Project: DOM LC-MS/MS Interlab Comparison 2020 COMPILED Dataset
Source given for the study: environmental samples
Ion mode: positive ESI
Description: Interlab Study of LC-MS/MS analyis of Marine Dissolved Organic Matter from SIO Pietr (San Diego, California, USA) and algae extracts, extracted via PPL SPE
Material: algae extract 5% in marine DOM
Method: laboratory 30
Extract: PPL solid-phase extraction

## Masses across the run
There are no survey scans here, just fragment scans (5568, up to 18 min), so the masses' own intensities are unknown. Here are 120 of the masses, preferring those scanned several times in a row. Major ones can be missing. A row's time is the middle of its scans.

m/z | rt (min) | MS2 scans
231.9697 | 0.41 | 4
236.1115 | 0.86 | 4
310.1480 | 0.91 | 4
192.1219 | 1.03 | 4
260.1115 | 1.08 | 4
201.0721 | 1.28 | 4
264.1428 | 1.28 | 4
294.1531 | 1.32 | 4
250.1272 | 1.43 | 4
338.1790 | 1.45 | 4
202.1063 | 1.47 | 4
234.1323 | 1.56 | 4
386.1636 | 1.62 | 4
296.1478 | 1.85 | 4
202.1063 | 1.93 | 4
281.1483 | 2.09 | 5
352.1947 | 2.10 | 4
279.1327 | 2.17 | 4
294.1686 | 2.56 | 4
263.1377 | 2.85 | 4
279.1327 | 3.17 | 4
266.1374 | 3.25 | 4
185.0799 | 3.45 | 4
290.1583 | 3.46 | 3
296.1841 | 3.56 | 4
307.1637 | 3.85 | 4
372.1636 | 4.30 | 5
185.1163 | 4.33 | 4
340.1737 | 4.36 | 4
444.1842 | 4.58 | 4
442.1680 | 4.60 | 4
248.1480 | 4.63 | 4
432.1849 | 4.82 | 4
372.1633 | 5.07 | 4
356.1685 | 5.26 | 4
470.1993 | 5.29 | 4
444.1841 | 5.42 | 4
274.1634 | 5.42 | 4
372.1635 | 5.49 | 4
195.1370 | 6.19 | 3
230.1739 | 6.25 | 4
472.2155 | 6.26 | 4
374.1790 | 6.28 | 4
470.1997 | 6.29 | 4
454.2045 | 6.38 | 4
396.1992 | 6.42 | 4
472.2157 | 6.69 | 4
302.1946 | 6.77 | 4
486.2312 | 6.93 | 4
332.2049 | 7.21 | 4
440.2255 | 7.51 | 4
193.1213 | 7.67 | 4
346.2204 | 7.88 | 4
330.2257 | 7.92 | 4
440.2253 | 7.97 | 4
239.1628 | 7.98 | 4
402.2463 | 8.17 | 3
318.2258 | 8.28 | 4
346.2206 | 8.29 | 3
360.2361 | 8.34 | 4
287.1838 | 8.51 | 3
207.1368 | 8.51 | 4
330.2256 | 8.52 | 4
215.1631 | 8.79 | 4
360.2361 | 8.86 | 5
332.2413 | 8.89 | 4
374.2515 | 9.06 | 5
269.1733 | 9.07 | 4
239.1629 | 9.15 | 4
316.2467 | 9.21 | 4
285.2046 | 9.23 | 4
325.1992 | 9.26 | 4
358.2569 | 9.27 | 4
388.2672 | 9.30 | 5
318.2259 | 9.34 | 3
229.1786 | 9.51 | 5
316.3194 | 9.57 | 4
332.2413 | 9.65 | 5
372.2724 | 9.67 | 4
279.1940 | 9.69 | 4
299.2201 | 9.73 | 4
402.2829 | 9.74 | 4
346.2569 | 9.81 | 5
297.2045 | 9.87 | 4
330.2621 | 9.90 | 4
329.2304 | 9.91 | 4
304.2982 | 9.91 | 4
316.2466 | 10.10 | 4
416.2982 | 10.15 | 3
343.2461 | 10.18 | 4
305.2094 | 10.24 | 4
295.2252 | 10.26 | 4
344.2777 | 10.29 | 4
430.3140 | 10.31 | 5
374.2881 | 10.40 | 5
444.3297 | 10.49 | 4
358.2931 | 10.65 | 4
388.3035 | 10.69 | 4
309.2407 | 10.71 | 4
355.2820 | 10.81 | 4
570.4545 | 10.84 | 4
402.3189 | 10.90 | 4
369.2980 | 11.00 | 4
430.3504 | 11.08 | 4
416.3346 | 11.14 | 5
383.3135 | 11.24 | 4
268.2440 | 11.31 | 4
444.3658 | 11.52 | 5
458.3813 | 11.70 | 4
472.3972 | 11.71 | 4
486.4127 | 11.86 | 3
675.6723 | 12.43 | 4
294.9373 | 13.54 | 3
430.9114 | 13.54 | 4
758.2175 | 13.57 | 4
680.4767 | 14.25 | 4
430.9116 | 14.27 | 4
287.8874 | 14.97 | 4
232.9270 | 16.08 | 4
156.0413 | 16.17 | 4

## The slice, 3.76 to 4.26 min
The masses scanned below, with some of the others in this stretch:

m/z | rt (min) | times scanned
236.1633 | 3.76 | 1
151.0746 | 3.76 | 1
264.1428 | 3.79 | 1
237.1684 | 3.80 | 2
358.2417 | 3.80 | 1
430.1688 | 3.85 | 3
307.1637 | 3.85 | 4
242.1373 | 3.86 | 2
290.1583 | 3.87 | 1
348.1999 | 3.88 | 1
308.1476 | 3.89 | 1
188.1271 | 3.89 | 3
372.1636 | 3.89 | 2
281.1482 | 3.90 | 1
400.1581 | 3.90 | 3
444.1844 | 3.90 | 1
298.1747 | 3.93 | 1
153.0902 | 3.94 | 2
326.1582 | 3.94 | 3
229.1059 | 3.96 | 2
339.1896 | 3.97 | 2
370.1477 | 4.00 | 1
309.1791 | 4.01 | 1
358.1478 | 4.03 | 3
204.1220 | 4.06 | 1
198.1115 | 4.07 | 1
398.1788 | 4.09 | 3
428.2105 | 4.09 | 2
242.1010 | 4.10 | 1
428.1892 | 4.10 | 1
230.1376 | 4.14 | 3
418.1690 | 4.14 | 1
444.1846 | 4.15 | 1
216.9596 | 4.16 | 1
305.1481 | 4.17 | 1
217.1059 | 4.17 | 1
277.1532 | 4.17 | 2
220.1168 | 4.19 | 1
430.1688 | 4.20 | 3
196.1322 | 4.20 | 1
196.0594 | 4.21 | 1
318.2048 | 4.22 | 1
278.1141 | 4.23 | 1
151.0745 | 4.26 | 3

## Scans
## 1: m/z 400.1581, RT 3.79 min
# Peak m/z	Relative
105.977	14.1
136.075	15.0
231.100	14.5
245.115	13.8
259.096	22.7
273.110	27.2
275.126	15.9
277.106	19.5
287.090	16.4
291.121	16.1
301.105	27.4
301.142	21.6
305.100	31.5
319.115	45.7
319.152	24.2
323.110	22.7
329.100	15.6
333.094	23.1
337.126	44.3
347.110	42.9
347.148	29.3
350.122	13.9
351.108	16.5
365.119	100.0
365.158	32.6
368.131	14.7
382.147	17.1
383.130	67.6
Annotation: C18H26NO9+; most likely C18H22O9 as [M+NH4]+. No structure assigned. Estimated probability 0.96.
Annotated peaks:
- 382.147 = C18H24NO8+ (loss of H2O)
- 368.131 = C17H22NO8+ (loss of CH4O)
- 350.122 = C17H20NO7+
- 347.110 = C18H19O7+ (loss of 2 H2O + NH3)
- 337.126 = C17H21O7+ (loss of CH5NO2)
- 333.094 = C17H17O7+
- 329.100 = C18H17O6+
- 323.110 = C16H19O7+ (loss of C2H7NO2)
- 319.115 = C17H19O6+
- 305.100 = C16H17O6+
- 301.105 = C17H17O5+
- 291.121 = C16H19O5+ (loss of C2H7NO4)
- 287.090 = C16H15O5+
- 277.106 = C15H17O5+ (loss of C3H9NO4)
- 275.126 = C16H19O4+ (loss of C2H7NO5)
- 273.110 = C16H17O4+
- 245.115 = C15H17O3+ (loss of C3H9NO6)
- 231.100 = C14H15O3+ (loss of C4H11NO6)

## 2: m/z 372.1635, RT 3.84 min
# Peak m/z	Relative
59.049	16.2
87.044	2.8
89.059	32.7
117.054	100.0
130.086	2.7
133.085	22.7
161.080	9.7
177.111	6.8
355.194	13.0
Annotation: Ion formula probably C17H26NO8+. Estimated probability 0.81.
Annotated peaks:
- 177.111 = C8H17O4+ (loss of C9H9NO4)
- 161.080 = C7H13O4+
- 133.085 = C6H13O3+
- 117.054 = C5H9O3+
- 89.059 = C4H9O2+
- 59.049 = C3H7O+

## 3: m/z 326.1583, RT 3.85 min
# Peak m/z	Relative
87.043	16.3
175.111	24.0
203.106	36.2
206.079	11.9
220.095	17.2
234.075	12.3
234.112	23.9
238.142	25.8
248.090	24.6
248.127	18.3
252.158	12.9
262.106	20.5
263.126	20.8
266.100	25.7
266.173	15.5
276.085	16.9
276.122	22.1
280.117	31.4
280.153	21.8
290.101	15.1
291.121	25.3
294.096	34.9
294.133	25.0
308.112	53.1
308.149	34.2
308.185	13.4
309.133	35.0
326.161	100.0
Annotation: Losses from the precursor: H2O to 308.149, CH4O to 294.133, H2O + NH3 to 291.121, C2H6O to 280.117. By mass alone: 87.043 C4H7O2+.

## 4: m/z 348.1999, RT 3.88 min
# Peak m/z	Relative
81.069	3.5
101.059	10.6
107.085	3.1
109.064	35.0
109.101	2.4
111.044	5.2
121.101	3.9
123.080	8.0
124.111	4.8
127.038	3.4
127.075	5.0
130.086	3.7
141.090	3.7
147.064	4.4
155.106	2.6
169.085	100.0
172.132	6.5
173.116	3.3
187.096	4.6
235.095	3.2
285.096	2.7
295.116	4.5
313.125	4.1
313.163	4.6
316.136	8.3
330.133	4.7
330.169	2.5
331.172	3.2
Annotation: Composition C16H30NO7+; not identified further. Estimated probability 0.96.
Annotated peaks:
- 313.163 = C16H25O6+ (loss of H2O + NH3)
- 187.096 = C9H15O4+ (loss of C7H15NO3)
- 172.132 = C9H18NO2+ (loss of C7H12O5)
- 169.085 = C9H13O3+ (loss of C7H17NO4)
- 147.064 = C6H11O4+
- 127.075 = C7H11O2+
- 123.080 = C8H11O+
- 111.044 = C6H7O2+
- 109.064 = C7H9O+
- 101.059 = C5H9O2+

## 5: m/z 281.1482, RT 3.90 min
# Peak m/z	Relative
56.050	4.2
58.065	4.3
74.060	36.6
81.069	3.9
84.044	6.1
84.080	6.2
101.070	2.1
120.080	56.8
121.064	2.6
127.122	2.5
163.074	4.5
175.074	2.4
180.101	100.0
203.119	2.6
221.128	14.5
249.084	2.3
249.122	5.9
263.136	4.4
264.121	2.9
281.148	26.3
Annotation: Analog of H-Thr-Phe-OH (CC(O)C(N)C(=O)NC(Cc1ccccc1)C(=O)O); mass difference +14.0157, +CH2. Likely C14H20N2O4, observed as [M+H]+. The link is tentative.
Annotated peaks:
- 281.148 = precursor
- 249.122 = C13H17N2O3+ (loss of CH4O)
- 221.128 = C12H17N2O2+ (loss of C2H4O2)
- 180.101 = C10H14NO2+ (loss of C4H7NO2)
- 163.074 = C10H11O2+ (loss of C4H10N2O2)
- 120.080 = C8H10N+ (loss of C6H11NO4)
- 101.070 = C4H9N2O+ (loss of C10H12O3)
- 84.080 = C5H10N+ (loss of C9H11NO4)
- 84.044 = C4H6NO+ (loss of C10H15NO3)
- 74.060 = C3H8NO+
- 58.065 = C3H8N+
- 56.050 = C3H6N+

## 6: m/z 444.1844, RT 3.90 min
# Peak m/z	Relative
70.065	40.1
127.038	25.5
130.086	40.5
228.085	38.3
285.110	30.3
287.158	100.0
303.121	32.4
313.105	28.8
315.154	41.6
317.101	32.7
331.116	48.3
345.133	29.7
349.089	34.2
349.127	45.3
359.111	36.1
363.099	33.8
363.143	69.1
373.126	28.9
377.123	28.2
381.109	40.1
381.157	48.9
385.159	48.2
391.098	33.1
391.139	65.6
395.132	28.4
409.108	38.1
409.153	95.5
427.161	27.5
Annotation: Ion formula probably C20H30NO10+.

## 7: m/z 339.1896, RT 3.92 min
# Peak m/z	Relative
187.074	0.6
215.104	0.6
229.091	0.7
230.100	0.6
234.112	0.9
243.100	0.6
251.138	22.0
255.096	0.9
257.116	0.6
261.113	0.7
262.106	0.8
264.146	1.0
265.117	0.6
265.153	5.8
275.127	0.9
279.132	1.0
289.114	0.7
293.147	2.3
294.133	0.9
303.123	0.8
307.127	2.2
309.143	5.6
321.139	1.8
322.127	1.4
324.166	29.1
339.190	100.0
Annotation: Ion formula probably C17H27N2O5+. This ion alone may not settle the call. Estimated probability 0.67.
Annotated peaks:
- 339.190 = precursor
- 324.166 = C16H24N2O5+•
- 309.143 = C15H21N2O5+ (loss of C2H6)
- 293.147 = C15H21N2O4+ (loss of C2H6O)
- 265.153 = C14H21N2O3+ (loss of C3H6O2)
- 251.138 = C13H19N2O3+ (loss of C4H8O2)

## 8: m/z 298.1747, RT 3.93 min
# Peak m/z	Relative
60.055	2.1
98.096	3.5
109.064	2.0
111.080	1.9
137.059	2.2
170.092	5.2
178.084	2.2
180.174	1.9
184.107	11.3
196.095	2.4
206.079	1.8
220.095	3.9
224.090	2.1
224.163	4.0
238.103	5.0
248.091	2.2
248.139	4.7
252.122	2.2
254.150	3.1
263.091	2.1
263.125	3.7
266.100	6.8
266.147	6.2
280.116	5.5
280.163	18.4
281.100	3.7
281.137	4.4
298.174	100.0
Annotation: Ion formula probably C14H24N3O4+. Estimated probability 0.64.
Annotated peaks:
- 298.174 = precursor
- 280.163 = C14H22N3O3+ (loss of H2O)
- 252.122 = C13H18NO4+ (loss of CH6N2)
- 224.163 = C13H22NO2+ (loss of CH2N2O2)
- 224.090 = C11H14NO4+ (loss of C3H10N2)
- 220.095 = C12H14NO3+
- 196.095 = C10H14NO3+ (loss of C4H10N2O)
- 184.107 = C8H14N3O2+ (loss of C6H10O2)
- 180.174 = C12H22N+ (loss of C2H2N2O4)
- 170.092 = C7H12N3O2+ (loss of C7H12O2)
- 137.059 = C8H9O2+ (loss of C6H15N3O2)
- 111.080 = C7H11O+ (loss of C7H13N3O3)
- 109.064 = C7H9O+ (loss of C7H15N3O3)
- 98.096 = C6H12N+

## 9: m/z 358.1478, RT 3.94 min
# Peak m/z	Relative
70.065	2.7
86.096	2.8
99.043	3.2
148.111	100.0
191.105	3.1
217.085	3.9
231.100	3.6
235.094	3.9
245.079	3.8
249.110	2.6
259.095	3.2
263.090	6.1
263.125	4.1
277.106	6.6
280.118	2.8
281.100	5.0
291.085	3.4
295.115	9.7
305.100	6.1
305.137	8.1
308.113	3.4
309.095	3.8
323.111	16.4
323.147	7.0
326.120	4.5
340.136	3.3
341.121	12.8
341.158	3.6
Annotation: Composition C16H24NO8+; not identified further. A better scan would help confirm this. Estimated probability 0.96.
Annotated peaks:
- 341.121 = C16H21O8+ (loss of NH3)
- 323.111 = C16H19O7+ (loss of H2O + NH3)
- 305.100 = C16H17O6+ (loss of 2 H2O + NH3)
- 295.115 = C15H19O6+ (loss of CH5NO2)
- 281.100 = C14H17O6+ (loss of C2H7NO2)
- 277.106 = C15H17O5+
- 263.090 = C14H15O5+

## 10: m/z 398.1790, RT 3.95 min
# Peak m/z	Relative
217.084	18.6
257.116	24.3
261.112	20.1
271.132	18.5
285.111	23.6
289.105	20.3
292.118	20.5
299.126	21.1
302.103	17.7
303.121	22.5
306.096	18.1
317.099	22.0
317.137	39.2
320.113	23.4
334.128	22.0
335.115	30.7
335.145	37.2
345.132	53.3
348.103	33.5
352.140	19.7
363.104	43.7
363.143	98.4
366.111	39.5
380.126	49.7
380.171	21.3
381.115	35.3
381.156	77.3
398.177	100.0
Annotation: Ion formula probably C19H28NO8+. This ion alone may not settle the call.

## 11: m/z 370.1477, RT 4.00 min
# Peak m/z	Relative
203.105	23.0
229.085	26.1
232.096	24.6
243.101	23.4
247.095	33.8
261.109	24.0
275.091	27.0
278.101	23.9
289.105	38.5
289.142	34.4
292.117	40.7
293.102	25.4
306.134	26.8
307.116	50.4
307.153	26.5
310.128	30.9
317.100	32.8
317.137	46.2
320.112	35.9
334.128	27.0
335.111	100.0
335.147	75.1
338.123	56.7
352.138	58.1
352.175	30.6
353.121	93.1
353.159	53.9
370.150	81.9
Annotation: Losses from the precursor: NH3 to 353.121, H2O to 352.138, CH4O to 338.123, H2O + NH3 to 335.111.

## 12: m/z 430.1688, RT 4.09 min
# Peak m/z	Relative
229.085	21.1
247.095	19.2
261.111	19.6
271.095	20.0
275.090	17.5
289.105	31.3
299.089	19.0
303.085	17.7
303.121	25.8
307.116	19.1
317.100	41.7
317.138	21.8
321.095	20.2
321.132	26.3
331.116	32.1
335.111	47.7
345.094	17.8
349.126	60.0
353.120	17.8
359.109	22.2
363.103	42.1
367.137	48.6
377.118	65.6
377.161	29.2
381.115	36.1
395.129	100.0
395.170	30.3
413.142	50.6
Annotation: C19H28NO10+; most likely C19H24O10 as [M+NH4]+. No structure assigned. Estimated probability 0.97.
Annotated peaks:
- 413.142 = C19H25O10+ (loss of NH3)
- 367.137 = C18H23O8+ (loss of CH5NO2)
- 353.120 = C17H21O8+ (loss of C2H7NO2)
- 349.126 = C18H21O7+
- 345.094 = C18H17O7+
- 335.111 = C17H19O7+
- 331.116 = C18H19O6+
- 321.132 = C17H21O6+ (loss of C2H7NO4)
- 321.095 = C16H17O7+
- 317.100 = C17H17O6+
- 307.116 = C16H19O6+ (loss of C3H9NO4)
- 303.121 = C17H19O5+
- 303.085 = C16H15O6+
- 299.089 = C17H15O5+
- 289.105 = C16H17O5+
- 271.095 = C16H15O4+
- 261.111 = C15H17O4+ (loss of C4H11NO6)
- 247.095 = C14H15O4+ (loss of C5H13NO6)
- 229.085 = C14H13O3+

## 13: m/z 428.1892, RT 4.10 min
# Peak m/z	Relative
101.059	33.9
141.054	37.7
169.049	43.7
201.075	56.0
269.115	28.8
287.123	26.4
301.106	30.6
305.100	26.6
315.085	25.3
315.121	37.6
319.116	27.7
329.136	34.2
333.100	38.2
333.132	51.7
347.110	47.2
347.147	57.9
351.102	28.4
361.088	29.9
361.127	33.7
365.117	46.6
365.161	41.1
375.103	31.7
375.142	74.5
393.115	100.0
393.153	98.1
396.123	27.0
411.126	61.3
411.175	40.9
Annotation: By mass alone: 141.054 C7H9O3+, 101.059 C5H9O2+.

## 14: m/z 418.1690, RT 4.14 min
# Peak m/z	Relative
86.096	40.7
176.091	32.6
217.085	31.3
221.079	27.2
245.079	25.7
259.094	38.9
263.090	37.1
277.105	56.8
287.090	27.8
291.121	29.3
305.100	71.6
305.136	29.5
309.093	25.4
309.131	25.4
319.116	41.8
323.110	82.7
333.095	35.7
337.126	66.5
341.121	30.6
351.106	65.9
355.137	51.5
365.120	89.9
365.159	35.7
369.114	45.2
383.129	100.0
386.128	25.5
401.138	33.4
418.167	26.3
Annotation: Composition C18H28NO10+; not identified further. Estimated probability 0.98.
Annotated peaks:
- 418.167 = precursor
- 355.137 = C17H23O8+ (loss of CH5NO2)
- 351.106 = C17H19O8+
- 341.121 = C16H21O8+ (loss of C2H7NO2)
- 337.126 = C17H21O7+
- 333.095 = C17H17O7+
- 323.110 = C16H19O7+
- 319.116 = C17H19O6+
- 309.131 = C16H21O6+ (loss of C2H7NO4)
- 305.136 = C17H21O5+
- 305.100 = C16H17O6+
- 291.121 = C16H19O5+
- 287.090 = C16H15O5+
- 277.105 = C15H17O5+
- 259.094 = C15H15O4+
- 217.085 = C13H13O3+
- 176.091 = C7H14NO4+

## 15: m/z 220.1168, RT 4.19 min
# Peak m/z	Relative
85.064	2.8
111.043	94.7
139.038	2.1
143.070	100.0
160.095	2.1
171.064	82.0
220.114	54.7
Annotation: By mass alone: 143.070 C7H11O3+.

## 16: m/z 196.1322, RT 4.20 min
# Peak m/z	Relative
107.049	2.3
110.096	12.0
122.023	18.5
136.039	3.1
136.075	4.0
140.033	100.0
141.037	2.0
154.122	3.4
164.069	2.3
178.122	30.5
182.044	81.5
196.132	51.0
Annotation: Ion formula probably C11H18NO2+. Much of the strong signal is not assigned to this ion.

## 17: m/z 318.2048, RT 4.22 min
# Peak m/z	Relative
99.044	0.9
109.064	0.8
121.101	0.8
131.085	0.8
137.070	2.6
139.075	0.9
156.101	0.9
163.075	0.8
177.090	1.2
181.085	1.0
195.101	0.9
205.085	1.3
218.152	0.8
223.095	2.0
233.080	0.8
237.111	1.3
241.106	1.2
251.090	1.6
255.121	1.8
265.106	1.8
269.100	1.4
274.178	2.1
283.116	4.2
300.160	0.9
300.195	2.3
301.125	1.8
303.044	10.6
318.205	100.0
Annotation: Ion formula probably C19H28NO3+.

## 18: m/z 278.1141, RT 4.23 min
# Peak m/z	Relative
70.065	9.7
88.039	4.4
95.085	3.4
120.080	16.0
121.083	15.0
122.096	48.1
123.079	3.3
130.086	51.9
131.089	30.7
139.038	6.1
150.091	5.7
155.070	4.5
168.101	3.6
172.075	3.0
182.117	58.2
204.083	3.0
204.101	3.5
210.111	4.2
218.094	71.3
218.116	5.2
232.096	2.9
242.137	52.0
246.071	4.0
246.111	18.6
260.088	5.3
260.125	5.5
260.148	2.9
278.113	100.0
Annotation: C12H21ClNO4+; most likely C12H20ClNO4 as [M+H]+. No structure assigned. Estimated probability 0.72.
Annotated peaks:
- 278.113 = precursor
- 242.137 = C12H20NO4+ (loss of HCl)
- 218.094 = C10H17ClNO2+ (loss of C2H4O2)
- 210.111 = C11H16NO3+
- 182.117 = C10H16NO2+ (loss of C2H5ClO2)
- 168.101 = C9H14NO2+ (loss of C3H7ClO2)
- 155.070 = C8H11O3+ (loss of C4H10ClNO)
- 150.091 = C9H12NO+
- 139.038 = C7H7O3+
- 130.086 = C6H12NO2+ (loss of C6H9ClO2)
- 123.079 = C8H11O+ (loss of C4H10ClNO3)
- 122.096 = C8H12N+ (loss of C4H9ClO4)
- 120.080 = C8H10N+
- 95.085 = C7H11+ (loss of C5H10ClNO4)
- 88.039 = C3H6NO2+ (loss of C9H15ClO2)
- 70.065 = C4H8N+

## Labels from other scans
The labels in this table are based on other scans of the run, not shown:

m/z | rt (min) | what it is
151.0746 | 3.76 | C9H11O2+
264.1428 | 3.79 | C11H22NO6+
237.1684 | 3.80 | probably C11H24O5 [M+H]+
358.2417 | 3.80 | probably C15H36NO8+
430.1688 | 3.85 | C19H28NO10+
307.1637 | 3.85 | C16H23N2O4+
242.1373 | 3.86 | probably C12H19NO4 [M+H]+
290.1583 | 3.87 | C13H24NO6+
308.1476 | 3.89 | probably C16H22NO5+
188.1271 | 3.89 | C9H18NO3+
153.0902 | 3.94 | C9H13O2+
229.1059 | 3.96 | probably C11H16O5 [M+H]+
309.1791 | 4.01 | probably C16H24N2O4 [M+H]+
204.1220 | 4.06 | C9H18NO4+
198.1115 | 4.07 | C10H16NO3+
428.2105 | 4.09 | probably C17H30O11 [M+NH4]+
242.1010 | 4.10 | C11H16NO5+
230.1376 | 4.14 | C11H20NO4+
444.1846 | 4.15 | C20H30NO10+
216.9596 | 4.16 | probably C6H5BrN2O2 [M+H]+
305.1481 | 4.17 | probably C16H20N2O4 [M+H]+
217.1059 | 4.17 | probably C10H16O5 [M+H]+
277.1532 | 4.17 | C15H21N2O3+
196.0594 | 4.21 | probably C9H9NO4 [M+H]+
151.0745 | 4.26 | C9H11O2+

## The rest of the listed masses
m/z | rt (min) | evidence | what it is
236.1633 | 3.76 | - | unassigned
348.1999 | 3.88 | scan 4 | C16H30NO7+
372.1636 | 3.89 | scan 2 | tentatively C17H26NO8+
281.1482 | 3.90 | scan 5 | probably C14H20N2O4 [M+H]+
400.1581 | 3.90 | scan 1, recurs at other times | probably C18H22O9 [M+NH4]+ (perhaps background, or a peak's tail)
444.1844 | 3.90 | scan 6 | tentatively C20H30NO10+
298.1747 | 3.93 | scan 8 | tentatively C14H24N3O4+
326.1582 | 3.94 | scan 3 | unassigned
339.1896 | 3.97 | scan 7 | tentatively C17H27N2O5+
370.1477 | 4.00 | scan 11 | unassigned
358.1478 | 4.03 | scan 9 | probably C16H24NO8+
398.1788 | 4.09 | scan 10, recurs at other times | tentatively C19H28NO8+ (perhaps background, or a peak's tail)
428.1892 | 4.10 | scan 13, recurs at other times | unassigned (perhaps background, or a peak's tail)
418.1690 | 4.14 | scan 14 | C18H28NO10+
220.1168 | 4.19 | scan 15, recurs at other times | unassigned (perhaps background, or a peak's tail)
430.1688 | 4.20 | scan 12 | probably C19H24O10 [M+NH4]+
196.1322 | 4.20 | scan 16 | tentatively C11H18NO2+ (the spectrum may be mixed)
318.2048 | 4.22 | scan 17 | tentatively C19H28NO3+
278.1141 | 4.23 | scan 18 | probably C12H20ClNO4 [M+H]+